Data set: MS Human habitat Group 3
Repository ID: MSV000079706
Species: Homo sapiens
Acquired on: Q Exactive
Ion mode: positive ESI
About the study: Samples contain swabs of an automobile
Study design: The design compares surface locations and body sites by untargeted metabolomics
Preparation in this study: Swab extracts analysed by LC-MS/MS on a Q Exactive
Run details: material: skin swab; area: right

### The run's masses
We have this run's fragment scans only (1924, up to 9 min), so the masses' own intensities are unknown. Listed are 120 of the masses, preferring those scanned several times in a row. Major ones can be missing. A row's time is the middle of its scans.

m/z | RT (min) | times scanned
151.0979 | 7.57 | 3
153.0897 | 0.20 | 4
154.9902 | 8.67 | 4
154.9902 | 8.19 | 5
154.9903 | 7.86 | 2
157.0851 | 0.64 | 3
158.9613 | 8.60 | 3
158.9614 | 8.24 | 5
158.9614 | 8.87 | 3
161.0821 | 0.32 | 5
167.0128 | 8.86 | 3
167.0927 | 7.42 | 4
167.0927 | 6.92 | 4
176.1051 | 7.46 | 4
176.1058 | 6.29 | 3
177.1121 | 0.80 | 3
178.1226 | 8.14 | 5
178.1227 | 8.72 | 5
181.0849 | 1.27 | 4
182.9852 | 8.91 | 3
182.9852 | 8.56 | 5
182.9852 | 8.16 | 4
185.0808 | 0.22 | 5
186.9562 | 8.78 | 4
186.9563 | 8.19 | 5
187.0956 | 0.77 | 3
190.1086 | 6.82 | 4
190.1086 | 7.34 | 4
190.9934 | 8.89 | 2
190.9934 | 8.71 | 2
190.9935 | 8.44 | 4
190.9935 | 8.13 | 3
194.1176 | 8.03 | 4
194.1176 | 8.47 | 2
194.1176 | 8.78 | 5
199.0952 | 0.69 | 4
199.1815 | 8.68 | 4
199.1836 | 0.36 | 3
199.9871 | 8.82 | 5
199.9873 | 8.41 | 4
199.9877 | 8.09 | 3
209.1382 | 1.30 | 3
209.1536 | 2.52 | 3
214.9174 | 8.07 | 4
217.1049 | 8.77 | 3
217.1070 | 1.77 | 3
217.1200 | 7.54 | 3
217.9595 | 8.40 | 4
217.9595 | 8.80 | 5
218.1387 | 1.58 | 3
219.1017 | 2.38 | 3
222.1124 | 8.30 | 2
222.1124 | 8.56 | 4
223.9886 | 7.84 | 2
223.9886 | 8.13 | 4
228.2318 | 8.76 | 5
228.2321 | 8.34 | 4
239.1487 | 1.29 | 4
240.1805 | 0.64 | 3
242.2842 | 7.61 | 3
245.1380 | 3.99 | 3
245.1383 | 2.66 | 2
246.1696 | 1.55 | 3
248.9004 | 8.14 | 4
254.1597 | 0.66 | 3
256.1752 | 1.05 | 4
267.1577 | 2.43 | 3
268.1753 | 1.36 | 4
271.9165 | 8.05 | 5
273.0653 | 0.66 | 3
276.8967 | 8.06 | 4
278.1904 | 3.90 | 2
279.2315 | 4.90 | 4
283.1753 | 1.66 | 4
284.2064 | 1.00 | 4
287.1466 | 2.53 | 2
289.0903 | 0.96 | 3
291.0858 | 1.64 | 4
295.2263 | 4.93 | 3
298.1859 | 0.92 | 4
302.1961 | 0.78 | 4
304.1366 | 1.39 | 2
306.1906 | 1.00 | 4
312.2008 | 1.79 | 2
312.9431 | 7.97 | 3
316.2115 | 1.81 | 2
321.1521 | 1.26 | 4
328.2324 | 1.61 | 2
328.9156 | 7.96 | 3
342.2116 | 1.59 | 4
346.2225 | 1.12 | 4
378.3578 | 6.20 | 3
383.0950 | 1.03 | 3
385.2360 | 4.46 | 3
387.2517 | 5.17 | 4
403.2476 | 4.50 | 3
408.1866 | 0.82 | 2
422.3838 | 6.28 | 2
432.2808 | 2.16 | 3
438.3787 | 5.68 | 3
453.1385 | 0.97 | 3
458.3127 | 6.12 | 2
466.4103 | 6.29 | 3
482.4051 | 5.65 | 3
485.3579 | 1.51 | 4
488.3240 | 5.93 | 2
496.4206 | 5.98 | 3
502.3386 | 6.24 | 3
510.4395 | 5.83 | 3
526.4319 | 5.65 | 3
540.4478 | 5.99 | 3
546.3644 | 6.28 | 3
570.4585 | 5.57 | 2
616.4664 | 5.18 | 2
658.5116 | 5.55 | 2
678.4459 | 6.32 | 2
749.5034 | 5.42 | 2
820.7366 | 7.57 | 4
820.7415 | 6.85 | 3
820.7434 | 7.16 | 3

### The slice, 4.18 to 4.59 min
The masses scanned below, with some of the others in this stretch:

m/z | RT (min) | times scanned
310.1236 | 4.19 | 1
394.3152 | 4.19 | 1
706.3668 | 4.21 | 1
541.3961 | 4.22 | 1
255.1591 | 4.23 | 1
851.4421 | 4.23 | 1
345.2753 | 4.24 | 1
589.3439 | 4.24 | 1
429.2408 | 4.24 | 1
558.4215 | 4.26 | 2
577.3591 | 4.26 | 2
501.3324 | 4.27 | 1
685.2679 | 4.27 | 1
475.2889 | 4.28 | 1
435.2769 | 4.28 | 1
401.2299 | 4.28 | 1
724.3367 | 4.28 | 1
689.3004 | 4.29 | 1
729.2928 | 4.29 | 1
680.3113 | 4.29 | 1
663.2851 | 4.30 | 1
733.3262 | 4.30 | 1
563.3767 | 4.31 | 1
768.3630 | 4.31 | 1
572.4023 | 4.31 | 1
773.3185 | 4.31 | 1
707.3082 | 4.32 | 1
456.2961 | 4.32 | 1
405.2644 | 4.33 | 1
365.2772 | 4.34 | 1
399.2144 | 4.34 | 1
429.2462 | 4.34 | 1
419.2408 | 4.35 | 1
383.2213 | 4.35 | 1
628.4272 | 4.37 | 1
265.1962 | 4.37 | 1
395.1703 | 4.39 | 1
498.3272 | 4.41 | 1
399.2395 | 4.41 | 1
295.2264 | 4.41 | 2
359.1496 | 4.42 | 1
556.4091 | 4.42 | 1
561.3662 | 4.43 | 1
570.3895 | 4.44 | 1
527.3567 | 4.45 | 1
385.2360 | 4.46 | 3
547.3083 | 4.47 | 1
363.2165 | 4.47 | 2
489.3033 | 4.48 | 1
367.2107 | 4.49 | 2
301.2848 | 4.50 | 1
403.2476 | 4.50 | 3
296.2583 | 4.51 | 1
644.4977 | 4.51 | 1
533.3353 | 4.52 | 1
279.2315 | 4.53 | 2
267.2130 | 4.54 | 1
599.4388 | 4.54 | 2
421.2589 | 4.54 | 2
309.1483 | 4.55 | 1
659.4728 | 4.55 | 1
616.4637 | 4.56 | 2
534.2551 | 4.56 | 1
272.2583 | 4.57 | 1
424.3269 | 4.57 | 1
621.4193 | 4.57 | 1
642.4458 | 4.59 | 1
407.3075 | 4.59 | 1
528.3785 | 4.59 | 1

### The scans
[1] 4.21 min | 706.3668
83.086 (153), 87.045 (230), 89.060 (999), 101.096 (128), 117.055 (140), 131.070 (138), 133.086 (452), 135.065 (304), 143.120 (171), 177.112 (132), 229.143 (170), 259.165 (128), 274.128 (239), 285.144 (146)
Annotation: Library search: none. No formula scored well. Fragments with one fitting formula: 117.055 C5H9O3+, 101.096 C6H13O+, 89.060 C4H9O2+, 87.045 C4H7O2+, 83.086 C6H11+. Commonly read as 89.060 (polyethylene glycol unit), though other structures fit.

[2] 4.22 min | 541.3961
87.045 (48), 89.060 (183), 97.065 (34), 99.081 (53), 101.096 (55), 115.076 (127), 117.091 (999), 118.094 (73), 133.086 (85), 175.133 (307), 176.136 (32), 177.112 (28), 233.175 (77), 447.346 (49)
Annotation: Tentatively PPG (9), CC(O)COC(C)COC(C)COC(C)COC(C)COC(C)COC(C)COC(C)COC(C)CO or a related isomer (C27H56O10, [M+H]+). Estimated probability 0.65.
Chance of each structure for C27H56O10 [M+H]+: 0.32 PPG (9), CC(O)COC(C)COC(C)COC(C)COC(C)COC(C)COC(C)COC(C)COC(C)CO | 0.68 none of these
Assigned peaks: 233.175 C12H25O4+ | 175.133 C9H19O3+ | 117.091 C6H13O2+ | 115.076 C6H11O2+ | 101.096 C6H13O+ | 99.081 C6H11O+ | 89.060 C4H9O2+ | 87.045 C4H7O2+

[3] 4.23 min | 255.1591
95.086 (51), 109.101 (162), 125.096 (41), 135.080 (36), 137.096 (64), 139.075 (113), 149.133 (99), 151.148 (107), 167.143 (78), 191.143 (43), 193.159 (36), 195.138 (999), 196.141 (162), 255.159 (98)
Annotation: Ion formula C14H23O4+; adduct and structure open. Estimated probability 0.99.
Assigned peaks: 255.159 C14H23O4+ precursor | 195.138 C12H19O2+ (loss of C2H4O2) | 191.143 C13H19O+ (loss of CH2O2 + H2O) | 167.143 C11H19O+ (loss of C3H4O3) | 151.148 C11H19+ | 149.133 C11H17+ | 139.075 C8H11O2+ | 137.096 C9H13O+ | 125.096 C8H13O+ | 109.101 C8H13+ | 95.086 C7H11+

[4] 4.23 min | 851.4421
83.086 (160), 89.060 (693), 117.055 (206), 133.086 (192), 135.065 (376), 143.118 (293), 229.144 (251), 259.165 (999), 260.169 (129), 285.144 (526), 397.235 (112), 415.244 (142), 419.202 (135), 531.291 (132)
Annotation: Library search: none. No formula scored well. Fragments with one fitting formula: 117.055 C5H9O3+, 89.060 C4H9O2+, 83.086 C6H11+. Commonly read as 89.060 (polyethylene glycol unit), though other structures fit.

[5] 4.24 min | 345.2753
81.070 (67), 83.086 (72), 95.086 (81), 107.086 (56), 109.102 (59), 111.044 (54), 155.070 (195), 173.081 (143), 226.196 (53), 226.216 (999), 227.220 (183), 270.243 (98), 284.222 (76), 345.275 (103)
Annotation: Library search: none. Candidate ion formulas, none certain: C18H37N2O4+ 0.31. Fragments with one fitting formula: 111.044 C6H7O2+, 109.102 C8H13+, 107.086 C8H11+, 95.086 C7H11+, 83.086 C6H11+, 81.070 C6H9+.

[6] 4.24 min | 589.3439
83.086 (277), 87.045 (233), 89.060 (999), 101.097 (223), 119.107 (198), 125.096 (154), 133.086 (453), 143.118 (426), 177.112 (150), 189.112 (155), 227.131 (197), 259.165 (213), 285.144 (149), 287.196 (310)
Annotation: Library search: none. Candidate ion formulas, none certain: C27H49N4O10+ 0.17. Fragments with one fitting formula: 119.107 C6H15O2+, 101.097 C6H13O+, 89.060 C4H9O2+, 87.045 C4H7O2+, 83.086 C6H11+. Commonly read as 89.060 (polyethylene glycol unit), though other structures fit.

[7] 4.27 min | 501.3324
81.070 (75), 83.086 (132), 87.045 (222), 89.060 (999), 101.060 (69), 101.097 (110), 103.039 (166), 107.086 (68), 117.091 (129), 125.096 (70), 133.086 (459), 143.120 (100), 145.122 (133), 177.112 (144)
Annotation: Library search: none. No formula scored well. Fragments with one fitting formula: 125.096 C8H13O+, 117.091 C6H13O2+, 107.086 C8H11+, 103.039 C4H7O3+, 101.097 C6H13O+, 101.060 C5H9O2+, 89.060 C4H9O2+, 87.045 C4H7O2+, 83.086 C6H11+, 81.070 C6H9+. Commonly read as 89.060 (polyethylene glycol unit), though other structures fit.

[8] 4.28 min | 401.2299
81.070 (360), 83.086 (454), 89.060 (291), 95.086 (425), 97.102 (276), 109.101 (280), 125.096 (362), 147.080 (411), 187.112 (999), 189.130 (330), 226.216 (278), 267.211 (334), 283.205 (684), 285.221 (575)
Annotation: Tentatively Abiesadine q, CC(C)c1ccc2c(c1)C(=O)CC1C(C)(COC(=O)CCC(=O)O)CCCC21C or a related isomer (C24H32O5, [M+H]+). Estimated probability 0.51.
Chance of each structure for C24H32O5 [M+H]+: 0.26 Abiesadine q, CC(C)c1ccc2c(c1)C(=O)CC1C(C)(COC(=O)CCC(=O)O)CCCC21C | 0.74 none of these
Assigned peaks: 285.221 C20H29O+ | 283.205 C20H27O+ | 267.211 C20H27+ | 187.112 C13H15O+ | 147.080 C10H11O+ | 125.096 C8H13O+ | 109.101 C8H13+ | 97.102 C7H13+ | 95.086 C7H11+ | 83.086 C6H11+ | 81.070 C6H9+

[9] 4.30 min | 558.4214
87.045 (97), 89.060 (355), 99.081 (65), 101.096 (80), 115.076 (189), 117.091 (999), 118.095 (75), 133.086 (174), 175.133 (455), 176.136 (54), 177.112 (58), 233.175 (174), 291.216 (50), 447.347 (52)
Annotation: Appears at about the same time as scan 2, and together they fit one molecule, C27H56O10, as [M+H]+ there and [M+NH4]+ here. Tentatively PPG (9), CC(O)COC(C)COC(C)COC(C)COC(C)COC(C)COC(C)COC(C)COC(C)CO or a related isomer (C27H56O10, [M+NH4]+). Estimated probability 0.60.
Chance of each structure for C27H56O10 [M+NH4]+: 0.35 PPG (9), CC(O)COC(C)COC(C)COC(C)COC(C)COC(C)COC(C)COC(C)COC(C)CO | 0.65 none of these
Assigned peaks: 291.216 C15H31O5+ | 233.175 C12H25O4+ | 175.133 C9H19O3+ | 117.091 C6H13O2+ | 115.076 C6H11O2+ | 101.096 C6H13O+ | 99.081 C6H11O+ | 89.060 C4H9O2+ | 87.045 C4H7O2+

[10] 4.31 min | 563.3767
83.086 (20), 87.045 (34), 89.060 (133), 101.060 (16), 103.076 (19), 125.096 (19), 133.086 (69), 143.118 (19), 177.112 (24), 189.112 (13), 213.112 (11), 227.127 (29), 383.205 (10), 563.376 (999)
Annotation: Tentatively PPG (9), CC(O)COC(C)COC(C)COC(C)COC(C)COC(C)COC(C)COC(C)COC(C)CO (C27H56O10, [M+Na]+). Estimated probability 0.61. Likely class: Organooxygen compounds. Another ion of the same compound would help confirm this.
Assigned peaks: 563.376 C27H56NaO10+ precursor | 227.127 C12H19O4+ | 213.112 C11H17O4+ | 189.112 C9H17O4+ | 125.096 C8H13O+ | 103.076 C5H11O2+ | 101.060 C5H9O2+ | 89.060 C4H9O2+ | 87.045 C4H7O2+ | 83.086 C6H11+

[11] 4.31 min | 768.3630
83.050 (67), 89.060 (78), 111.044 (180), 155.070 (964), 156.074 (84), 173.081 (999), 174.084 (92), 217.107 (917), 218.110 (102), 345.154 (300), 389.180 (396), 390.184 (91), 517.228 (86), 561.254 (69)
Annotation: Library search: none. No formula scored well. Fragments with one fitting formula: 111.044 C6H7O2+, 89.060 C4H9O2+, 83.050 C5H7O+.

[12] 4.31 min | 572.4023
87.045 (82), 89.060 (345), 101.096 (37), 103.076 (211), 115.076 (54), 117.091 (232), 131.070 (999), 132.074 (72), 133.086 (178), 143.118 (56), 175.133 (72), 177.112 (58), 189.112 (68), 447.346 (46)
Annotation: Likely formula C27H54O11 ([M+NH4]+, ion C27H58NO11+). This scan alone may not settle the call. Estimated probability 0.81.
Assigned peaks: 189.112 C9H17O4+ | 175.133 C9H19O3+ | 131.070 C6H11O3+ | 117.091 C6H13O2+ | 115.076 C6H11O2+ | 103.076 C5H11O2+ | 89.060 C4H9O2+ | 87.045 C4H7O2+

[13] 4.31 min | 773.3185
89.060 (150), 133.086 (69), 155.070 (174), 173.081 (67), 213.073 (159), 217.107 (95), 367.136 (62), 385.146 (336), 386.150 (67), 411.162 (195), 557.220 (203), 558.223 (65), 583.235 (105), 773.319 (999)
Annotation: Ion formula probably C34H54NaO18+. Estimated probability 0.69.
Chance of each structure for C34H54O18 [M+Na]+: 0.10 O=C(CCCCC(=O)OCCOC(=O)CCCCC(=O)OCCOC(=O)CCCCC(=O)OCCOC(=O)CCCCC(=O)OCCO)OCCO (in silico) | 0.90 none of these
Assigned peaks: 773.319 C34H54NaO18+ precursor | 583.235 C26H40NaO13+ | 557.220 C24H38NaO13+ | 411.162 C18H28NaO9+ | 385.146 C16H26NaO9+ | 367.136 C16H24NaO8+ | 217.107 C10H17O5+ | 213.073 C8H14NaO5+ | 173.081 C8H13O4+ | 155.070 C8H11O3+ | 89.060 C4H9O2+

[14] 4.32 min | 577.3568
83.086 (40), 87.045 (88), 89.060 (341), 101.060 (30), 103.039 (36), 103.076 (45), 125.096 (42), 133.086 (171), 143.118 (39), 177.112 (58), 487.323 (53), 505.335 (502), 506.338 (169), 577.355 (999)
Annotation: Elutes with scan 12, and the two masses fit one molecule, C27H54O11, as [M+NH4]+ there and [M+Na]+ here. That would make the ion C27H54NaO11+.
Assigned peaks: 577.355 C27H54NaO11+ precursor | 505.335 C24H50NaO9+ (loss of C3H4O2) | 487.323 C24H48NaO8+ (loss of C3H6O3) | 125.096 C8H13O+ | 103.076 C5H11O2+ | 103.039 C4H7O3+ | 101.060 C5H9O2+ | 89.060 C4H9O2+ | 87.045 C4H7O2+ | 83.086 C6H11+

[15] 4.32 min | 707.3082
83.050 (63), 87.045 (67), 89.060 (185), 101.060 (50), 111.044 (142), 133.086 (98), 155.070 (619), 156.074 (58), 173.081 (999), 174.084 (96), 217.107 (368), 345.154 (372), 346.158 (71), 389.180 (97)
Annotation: Likely formula C32H50O17 ([M+H]+, ion C32H51O17+). Another ion of the same compound would help confirm this. Estimated probability 0.75.
Assigned peaks: 389.180 C18H29O9+ | 345.154 C16H25O8+ | 217.107 C10H17O5+ | 173.081 C8H13O4+ | 155.070 C8H11O3+ | 111.044 C6H7O2+ | 101.060 C5H9O2+ | 89.060 C4H9O2+ | 87.045 C4H7O2+ | 83.050 C5H7O+

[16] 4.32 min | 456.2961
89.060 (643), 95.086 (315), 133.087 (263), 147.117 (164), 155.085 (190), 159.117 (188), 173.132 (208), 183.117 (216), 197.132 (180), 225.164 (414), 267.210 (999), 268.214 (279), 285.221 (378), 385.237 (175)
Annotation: Likely formula C24H38O7 ([M+NH4]+, ion C24H42NO7+). Estimated probability 0.75.
Assigned peaks: 385.237 C24H33O4+ | 225.164 C17H21+ | 197.132 C15H17+ | 183.117 C14H15+ | 173.132 C13H17+ | 159.117 C12H15+ | 155.085 C12H11+ | 147.117 C11H15+ | 95.086 C7H11+

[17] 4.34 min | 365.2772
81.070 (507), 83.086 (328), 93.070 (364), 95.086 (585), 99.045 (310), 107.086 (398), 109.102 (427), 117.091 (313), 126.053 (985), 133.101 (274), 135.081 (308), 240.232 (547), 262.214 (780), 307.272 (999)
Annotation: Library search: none. No formula scored well. Fragments with one fitting formula: 117.091 C6H13O2+, 109.102 C8H13+, 107.086 C8H11+, 99.045 C5H7O2+, 95.086 C7H11+, 93.070 C7H9+, 83.086 C6H11+, 81.070 C6H9+.

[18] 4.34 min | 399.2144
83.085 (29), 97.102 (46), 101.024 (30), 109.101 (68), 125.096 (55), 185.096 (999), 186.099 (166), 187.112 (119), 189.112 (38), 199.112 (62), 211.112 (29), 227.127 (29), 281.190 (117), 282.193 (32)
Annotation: Likely formula C24H30O5 ([M+H]+, ion C24H31O5+). Estimated probability 0.73.
Chance of each structure: 0.11 C=C(C)c1ccc2c(c1)C(=O)CC1C(C)(COC(=O)CCC(=O)O)CCCC21C as [M+H]+ (in silico) | 0.10 Abiesadine r, CC(C)(O)c1ccc2c(c1)C(=O)CC1C(C)(COC(=O)CCC(=O)O)CCCC21C as [M+H-H2O]+ | 0.03 CC(=O)c1ccc2c(c1)C=CC1C(C)(CCOC(=O)CCC(=O)O)CCCC21C as [M+H]+ (in silico) | 0.76 none of these
Assigned peaks: 281.190 C20H25O+ | 199.112 C14H15O+ | 187.112 C13H15O+ | 185.096 C13H13O+ | 125.096 C8H13O+ | 109.101 C8H13+ | 97.102 C7H13+

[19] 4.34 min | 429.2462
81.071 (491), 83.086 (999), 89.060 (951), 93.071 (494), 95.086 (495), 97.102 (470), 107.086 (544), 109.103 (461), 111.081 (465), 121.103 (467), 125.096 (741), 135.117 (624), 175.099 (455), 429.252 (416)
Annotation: Ion formula C22H37O8+; adduct and structure open. This scan alone may not settle the call. Estimated probability 0.91.
Assigned peaks: 429.252 C22H37O8+ precursor | 135.117 C10H15+ | 125.096 C8H13O+ | 111.081 C7H11O+ | 107.086 C8H11+ | 97.102 C7H13+ | 95.086 C7H11+ | 89.060 C4H9O2+ | 83.086 C6H11+

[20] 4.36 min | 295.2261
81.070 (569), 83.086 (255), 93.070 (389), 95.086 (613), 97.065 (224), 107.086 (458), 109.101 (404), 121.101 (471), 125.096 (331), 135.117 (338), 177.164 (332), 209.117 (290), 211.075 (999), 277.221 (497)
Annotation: Likely formula C18H30O3 ([M+H]+, ion C18H31O3+). Estimated probability 0.96.
Assigned peaks: 209.117 C12H17O3+ (loss of C6H14) | 177.164 C13H21+ | 135.117 C10H15+ | 125.096 C8H13O+ | 121.101 C9H13+ | 109.101 C8H13+ | 107.086 C8H11+ | 97.065 C6H9O+ | 95.086 C7H11+ | 93.070 C7H9+ | 83.086 C6H11+ | 81.070 C6H9+

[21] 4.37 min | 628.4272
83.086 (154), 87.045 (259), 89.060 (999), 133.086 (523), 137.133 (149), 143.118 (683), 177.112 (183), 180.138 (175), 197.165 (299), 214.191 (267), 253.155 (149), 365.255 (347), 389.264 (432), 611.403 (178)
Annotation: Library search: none. No formula scored well. Losses from the precursor: NH3 to 611.403. Fragments with one fitting formula: 137.133 C10H17+, 89.060 C4H9O2+, 87.045 C4H7O2+, 83.086 C6H11+. Commonly read as 89.060 (polyethylene glycol unit), though other structures fit.

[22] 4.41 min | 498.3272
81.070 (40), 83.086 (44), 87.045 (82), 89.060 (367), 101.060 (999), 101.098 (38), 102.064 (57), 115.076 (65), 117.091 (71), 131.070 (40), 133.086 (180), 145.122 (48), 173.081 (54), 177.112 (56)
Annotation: Likely formula C23H44O10 ([M+NH4]+, ion C23H48NO10+). Estimated probability 0.82.
Chance of each structure for C23H44O10 [M+NH4]+: 0.07 C=CC(=O)OCCOCCOCCOCCOCCOCCOCCOCCOCCCC | 0.03 C=CCOCCOCCOCCOCCOCCOCCOCCOCCOCCOC=C | 0.90 none of these
Assigned peaks: 173.081 C8H13O4+ | 145.122 C8H17O2+ | 117.091 C6H13O2+ | 115.076 C6H11O2+ | 101.060 C5H9O2+ | 89.060 C4H9O2+ | 87.045 C4H7O2+ | 83.086 C6H11+

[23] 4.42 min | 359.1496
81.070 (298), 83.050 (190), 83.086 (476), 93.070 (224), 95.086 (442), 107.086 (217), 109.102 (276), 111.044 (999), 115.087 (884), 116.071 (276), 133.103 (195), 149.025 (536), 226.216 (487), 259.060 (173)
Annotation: Ion formula probably C20H23O6+. Estimated probability 0.62.
Assigned peaks: 259.060 C14H11O5+ | 111.044 C6H7O2+ | 109.102 C8H13+ | 107.086 C8H11+ | 95.086 C7H11+ | 93.070 C7H9+ | 83.086 C6H11+ | 83.050 C5H7O+ | 81.070 C6H9+

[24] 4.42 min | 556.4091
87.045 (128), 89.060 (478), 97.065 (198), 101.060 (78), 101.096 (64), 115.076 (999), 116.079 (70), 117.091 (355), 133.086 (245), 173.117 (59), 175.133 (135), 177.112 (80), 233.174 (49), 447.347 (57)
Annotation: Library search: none. No formula scored well. Fragments with one fitting formula: 117.091 C6H13O2+, 115.076 C6H11O2+, 101.096 C6H13O+, 101.060 C5H9O2+, 97.065 C6H9O+, 89.060 C4H9O2+, 87.045 C4H7O2+. Commonly read as 89.060 (polyethylene glycol unit), though other structures fit.

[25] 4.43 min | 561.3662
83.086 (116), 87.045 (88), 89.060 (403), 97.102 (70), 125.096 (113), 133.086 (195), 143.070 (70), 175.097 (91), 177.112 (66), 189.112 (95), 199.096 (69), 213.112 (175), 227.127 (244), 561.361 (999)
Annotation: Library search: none. No formula scored well. Fragments with one fitting formula: 97.102 C7H13+, 89.060 C4H9O2+, 87.045 C4H7O2+, 83.086 C6H11+. Commonly read as 89.060 (polyethylene glycol unit), though other structures fit.

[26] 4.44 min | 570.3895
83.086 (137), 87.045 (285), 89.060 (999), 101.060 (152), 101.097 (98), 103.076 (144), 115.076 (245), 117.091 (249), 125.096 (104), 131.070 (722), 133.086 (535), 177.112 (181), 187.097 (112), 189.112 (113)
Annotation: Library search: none. No formula scored well. Fragments with one fitting formula: 125.096 C8H13O+, 117.091 C6H13O2+, 115.076 C6H11O2+, 103.076 C5H11O2+, 101.097 C6H13O+, 101.060 C5H9O2+, 89.060 C4H9O2+, 87.045 C4H7O2+, 83.086 C6H11+. Commonly read as 89.060 (polyethylene glycol unit), though other structures fit.

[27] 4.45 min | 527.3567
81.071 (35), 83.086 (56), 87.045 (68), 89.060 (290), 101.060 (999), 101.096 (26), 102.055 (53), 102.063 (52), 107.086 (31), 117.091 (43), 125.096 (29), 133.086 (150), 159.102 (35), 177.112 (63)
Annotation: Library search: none. Candidate ion formulas, none certain: C29H51O8+ 0.68. The first would be C29H50O8 as [M+H]+. Assuming C29H51O8+: peaks explained: 117.091 C6H13O2+, 101.060 C5H9O2+, 87.045 C4H7O2+, 83.086 C6H11+.

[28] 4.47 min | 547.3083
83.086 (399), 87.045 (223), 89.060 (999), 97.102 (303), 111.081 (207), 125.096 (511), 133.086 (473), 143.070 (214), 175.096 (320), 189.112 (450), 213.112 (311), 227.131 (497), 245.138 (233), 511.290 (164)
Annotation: Ion formula probably C27H47O11+.
Assigned peaks: 511.290 C27H43O9+ (loss of 2 H2O) | 245.138 C12H21O5+ | 213.112 C11H17O4+ | 189.112 C9H17O4+ | 175.096 C8H15O4+ | 143.070 C7H11O3+ | 125.096 C8H13O+ | 111.081 C7H11O+ | 97.102 C7H13+ | 89.060 C4H9O2+ | 87.045 C4H7O2+ | 83.086 C6H11+

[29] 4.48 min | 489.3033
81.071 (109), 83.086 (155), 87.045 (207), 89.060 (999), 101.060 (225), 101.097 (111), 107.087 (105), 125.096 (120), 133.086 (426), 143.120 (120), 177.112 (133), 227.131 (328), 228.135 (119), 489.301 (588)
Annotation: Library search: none. No formula scored well. Fragments with one fitting formula: 101.097 C6H13O+, 101.060 C5H9O2+, 89.060 C4H9O2+, 87.045 C4H7O2+, 83.086 C6H11+, 81.071 C6H9+. Commonly read as 89.060 (polyethylene glycol unit), though other structures fit.

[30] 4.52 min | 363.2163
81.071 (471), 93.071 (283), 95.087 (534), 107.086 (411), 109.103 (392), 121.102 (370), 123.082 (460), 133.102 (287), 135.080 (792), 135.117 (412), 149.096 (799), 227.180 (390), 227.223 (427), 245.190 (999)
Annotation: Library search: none. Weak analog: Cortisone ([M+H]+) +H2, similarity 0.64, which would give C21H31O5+. No formula scored well. Fragments with one fitting formula: 135.117 C10H15+, 121.102 C9H13+, 107.086 C8H11+, 93.071 C7H9+, 81.071 C6H9+.

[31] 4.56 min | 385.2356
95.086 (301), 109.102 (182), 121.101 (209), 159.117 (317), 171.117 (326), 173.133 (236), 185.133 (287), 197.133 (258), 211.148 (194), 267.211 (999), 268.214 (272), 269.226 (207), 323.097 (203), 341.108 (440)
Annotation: Ion formula C24H33O4+; adduct and structure open. Estimated probability 1.00.
Assigned peaks: 269.226 C20H29+ | 267.211 C20H27+ | 211.148 C16H19+ | 197.133 C15H17+ | 185.133 C14H17+ | 173.133 C13H17+ | 171.117 C13H15+ | 159.117 C12H15+ | 121.101 C9H13+ | 109.102 C8H13+ | 95.086 C7H11+

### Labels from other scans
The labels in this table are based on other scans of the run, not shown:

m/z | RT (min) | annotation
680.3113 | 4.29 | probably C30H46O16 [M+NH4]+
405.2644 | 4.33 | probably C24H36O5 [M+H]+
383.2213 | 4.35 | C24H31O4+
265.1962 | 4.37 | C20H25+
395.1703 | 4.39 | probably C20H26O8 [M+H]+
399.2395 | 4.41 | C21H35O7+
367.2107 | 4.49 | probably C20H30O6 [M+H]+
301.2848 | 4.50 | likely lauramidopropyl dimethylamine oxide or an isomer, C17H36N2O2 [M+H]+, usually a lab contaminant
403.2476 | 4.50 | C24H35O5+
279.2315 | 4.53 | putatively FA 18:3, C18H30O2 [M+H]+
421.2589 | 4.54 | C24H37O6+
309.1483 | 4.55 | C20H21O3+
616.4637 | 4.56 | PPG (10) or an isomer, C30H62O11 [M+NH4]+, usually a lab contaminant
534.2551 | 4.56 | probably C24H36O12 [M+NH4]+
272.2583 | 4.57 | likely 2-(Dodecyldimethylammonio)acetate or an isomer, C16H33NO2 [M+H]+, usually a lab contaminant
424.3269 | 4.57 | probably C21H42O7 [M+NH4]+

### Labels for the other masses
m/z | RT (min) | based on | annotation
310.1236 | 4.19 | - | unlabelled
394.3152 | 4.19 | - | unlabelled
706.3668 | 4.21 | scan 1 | unlabelled
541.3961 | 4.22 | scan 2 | tentatively PPG (9) or an isomer, C27H56O10 [M+H]+, usually a lab contaminant
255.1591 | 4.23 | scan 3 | C14H23O4+
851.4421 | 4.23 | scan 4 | unlabelled
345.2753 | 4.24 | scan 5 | unlabelled
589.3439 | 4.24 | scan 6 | unlabelled
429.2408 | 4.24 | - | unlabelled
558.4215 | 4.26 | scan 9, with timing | probably [M+NH4]+ of the molecule that gives 541.3961 (tentatively PPG (9) or an isomer), usually a lab contaminant
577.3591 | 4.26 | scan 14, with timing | probably [M+Na]+ of the molecule that gives 572.4023 (C27H54O11)
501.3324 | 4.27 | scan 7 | unlabelled
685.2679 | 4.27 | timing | probably [M+Na]+ of the molecule that gives 680.3113 (C30H46O16)
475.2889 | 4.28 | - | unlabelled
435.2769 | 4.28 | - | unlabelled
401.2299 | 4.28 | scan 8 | tentatively Abiesadine q or an isomer, C24H32O5 [M+H]+
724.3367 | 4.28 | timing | probably [M+NH4]+ of the molecule that gives 707.3082 (C32H50O17)
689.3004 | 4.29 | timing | probably [M+H-H2O]+ of the molecule that gives 707.3082 (C32H50O17)
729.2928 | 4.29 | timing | probably [M+Na]+ of the molecule that gives 707.3082 (C32H50O17)
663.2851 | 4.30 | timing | probably [M+H]+ of the molecule that gives 680.3113 (C30H46O16)
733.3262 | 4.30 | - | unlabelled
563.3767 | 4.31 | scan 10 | tentatively PPG (9), C27H56O10 [M+Na]+, usually a lab contaminant
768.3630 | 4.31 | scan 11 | unlabelled
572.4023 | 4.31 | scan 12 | probably C27H54O11 [M+NH4]+
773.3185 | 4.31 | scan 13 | tentatively C34H54NaO18+
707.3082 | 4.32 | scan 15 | probably C32H50O17 [M+H]+
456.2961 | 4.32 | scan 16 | probably C24H38O7 [M+NH4]+
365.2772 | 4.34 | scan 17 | unlabelled
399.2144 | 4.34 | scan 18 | probably C24H30O5 [M+H]+
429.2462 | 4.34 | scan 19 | probably C22H37O8+
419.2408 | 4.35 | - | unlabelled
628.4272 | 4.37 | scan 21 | unlabelled
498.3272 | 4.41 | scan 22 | probably C23H44O10 [M+NH4]+
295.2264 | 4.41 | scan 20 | probably C18H30O3 [M+H]+
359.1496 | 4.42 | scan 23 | tentatively C20H23O6+
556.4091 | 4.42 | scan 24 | unlabelled
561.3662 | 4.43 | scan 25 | unlabelled
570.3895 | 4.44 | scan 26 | unlabelled
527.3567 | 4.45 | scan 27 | unlabelled
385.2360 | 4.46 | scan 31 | C24H33O4+
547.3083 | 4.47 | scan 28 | tentatively C27H47O11+
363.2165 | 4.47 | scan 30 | unlabelled
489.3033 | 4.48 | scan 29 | unlabelled
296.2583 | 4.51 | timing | probably [M+NH4]+ of the molecule that gives 279.2315 (putatively FA 18:3)
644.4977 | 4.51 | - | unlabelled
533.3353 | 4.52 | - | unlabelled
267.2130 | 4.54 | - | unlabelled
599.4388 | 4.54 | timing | probably [M+H]+ of the molecule that gives 616.4637 (PPG (10) or an isomer), usually a lab contaminant
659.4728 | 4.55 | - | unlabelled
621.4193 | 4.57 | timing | probably [M+Na]+ of the molecule that gives 616.4637 (PPG (10) or an isomer), usually a lab contaminant
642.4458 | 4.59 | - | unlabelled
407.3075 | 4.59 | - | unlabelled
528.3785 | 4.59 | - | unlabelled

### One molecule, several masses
- At 4.22 min, 2 masses probably come from one molecule, tentatively PPG (9) or an isomer (C27H56O10), usually a lab contaminant: 541.3961 [M+H]+ and 558.4215 [M+NH4]+.
- At 4.29 min, 3 masses probably come from one molecule, C30H46O16: 680.3113 [M+NH4]+, 663.2851 [M+H]+ and 685.2679 [M+Na]+.
- At 4.31 min, 2 masses probably come from one molecule, C27H54O11: 572.4023 [M+NH4]+ and 577.3591 [M+Na]+.
- At 4.32 min, 4 masses probably come from one molecule, C32H50O17: 707.3082 [M+H]+, 729.2928 [M+Na]+, 724.3367 [M+NH4]+ and 689.3004 [M+H-H2O]+.
- At 4.53 min, 2 masses probably come from one molecule, putatively FA 18:3 (C18H30O2): 279.2315 [M+H]+ and 296.2583 [M+NH4]+.
- At 4.56 min, 3 masses probably come from one molecule, PPG (10) or an isomer (C30H62O11), usually a lab contaminant: 616.4637 [M+NH4]+, 599.4388 [M+H]+ and 621.4193 [M+Na]+.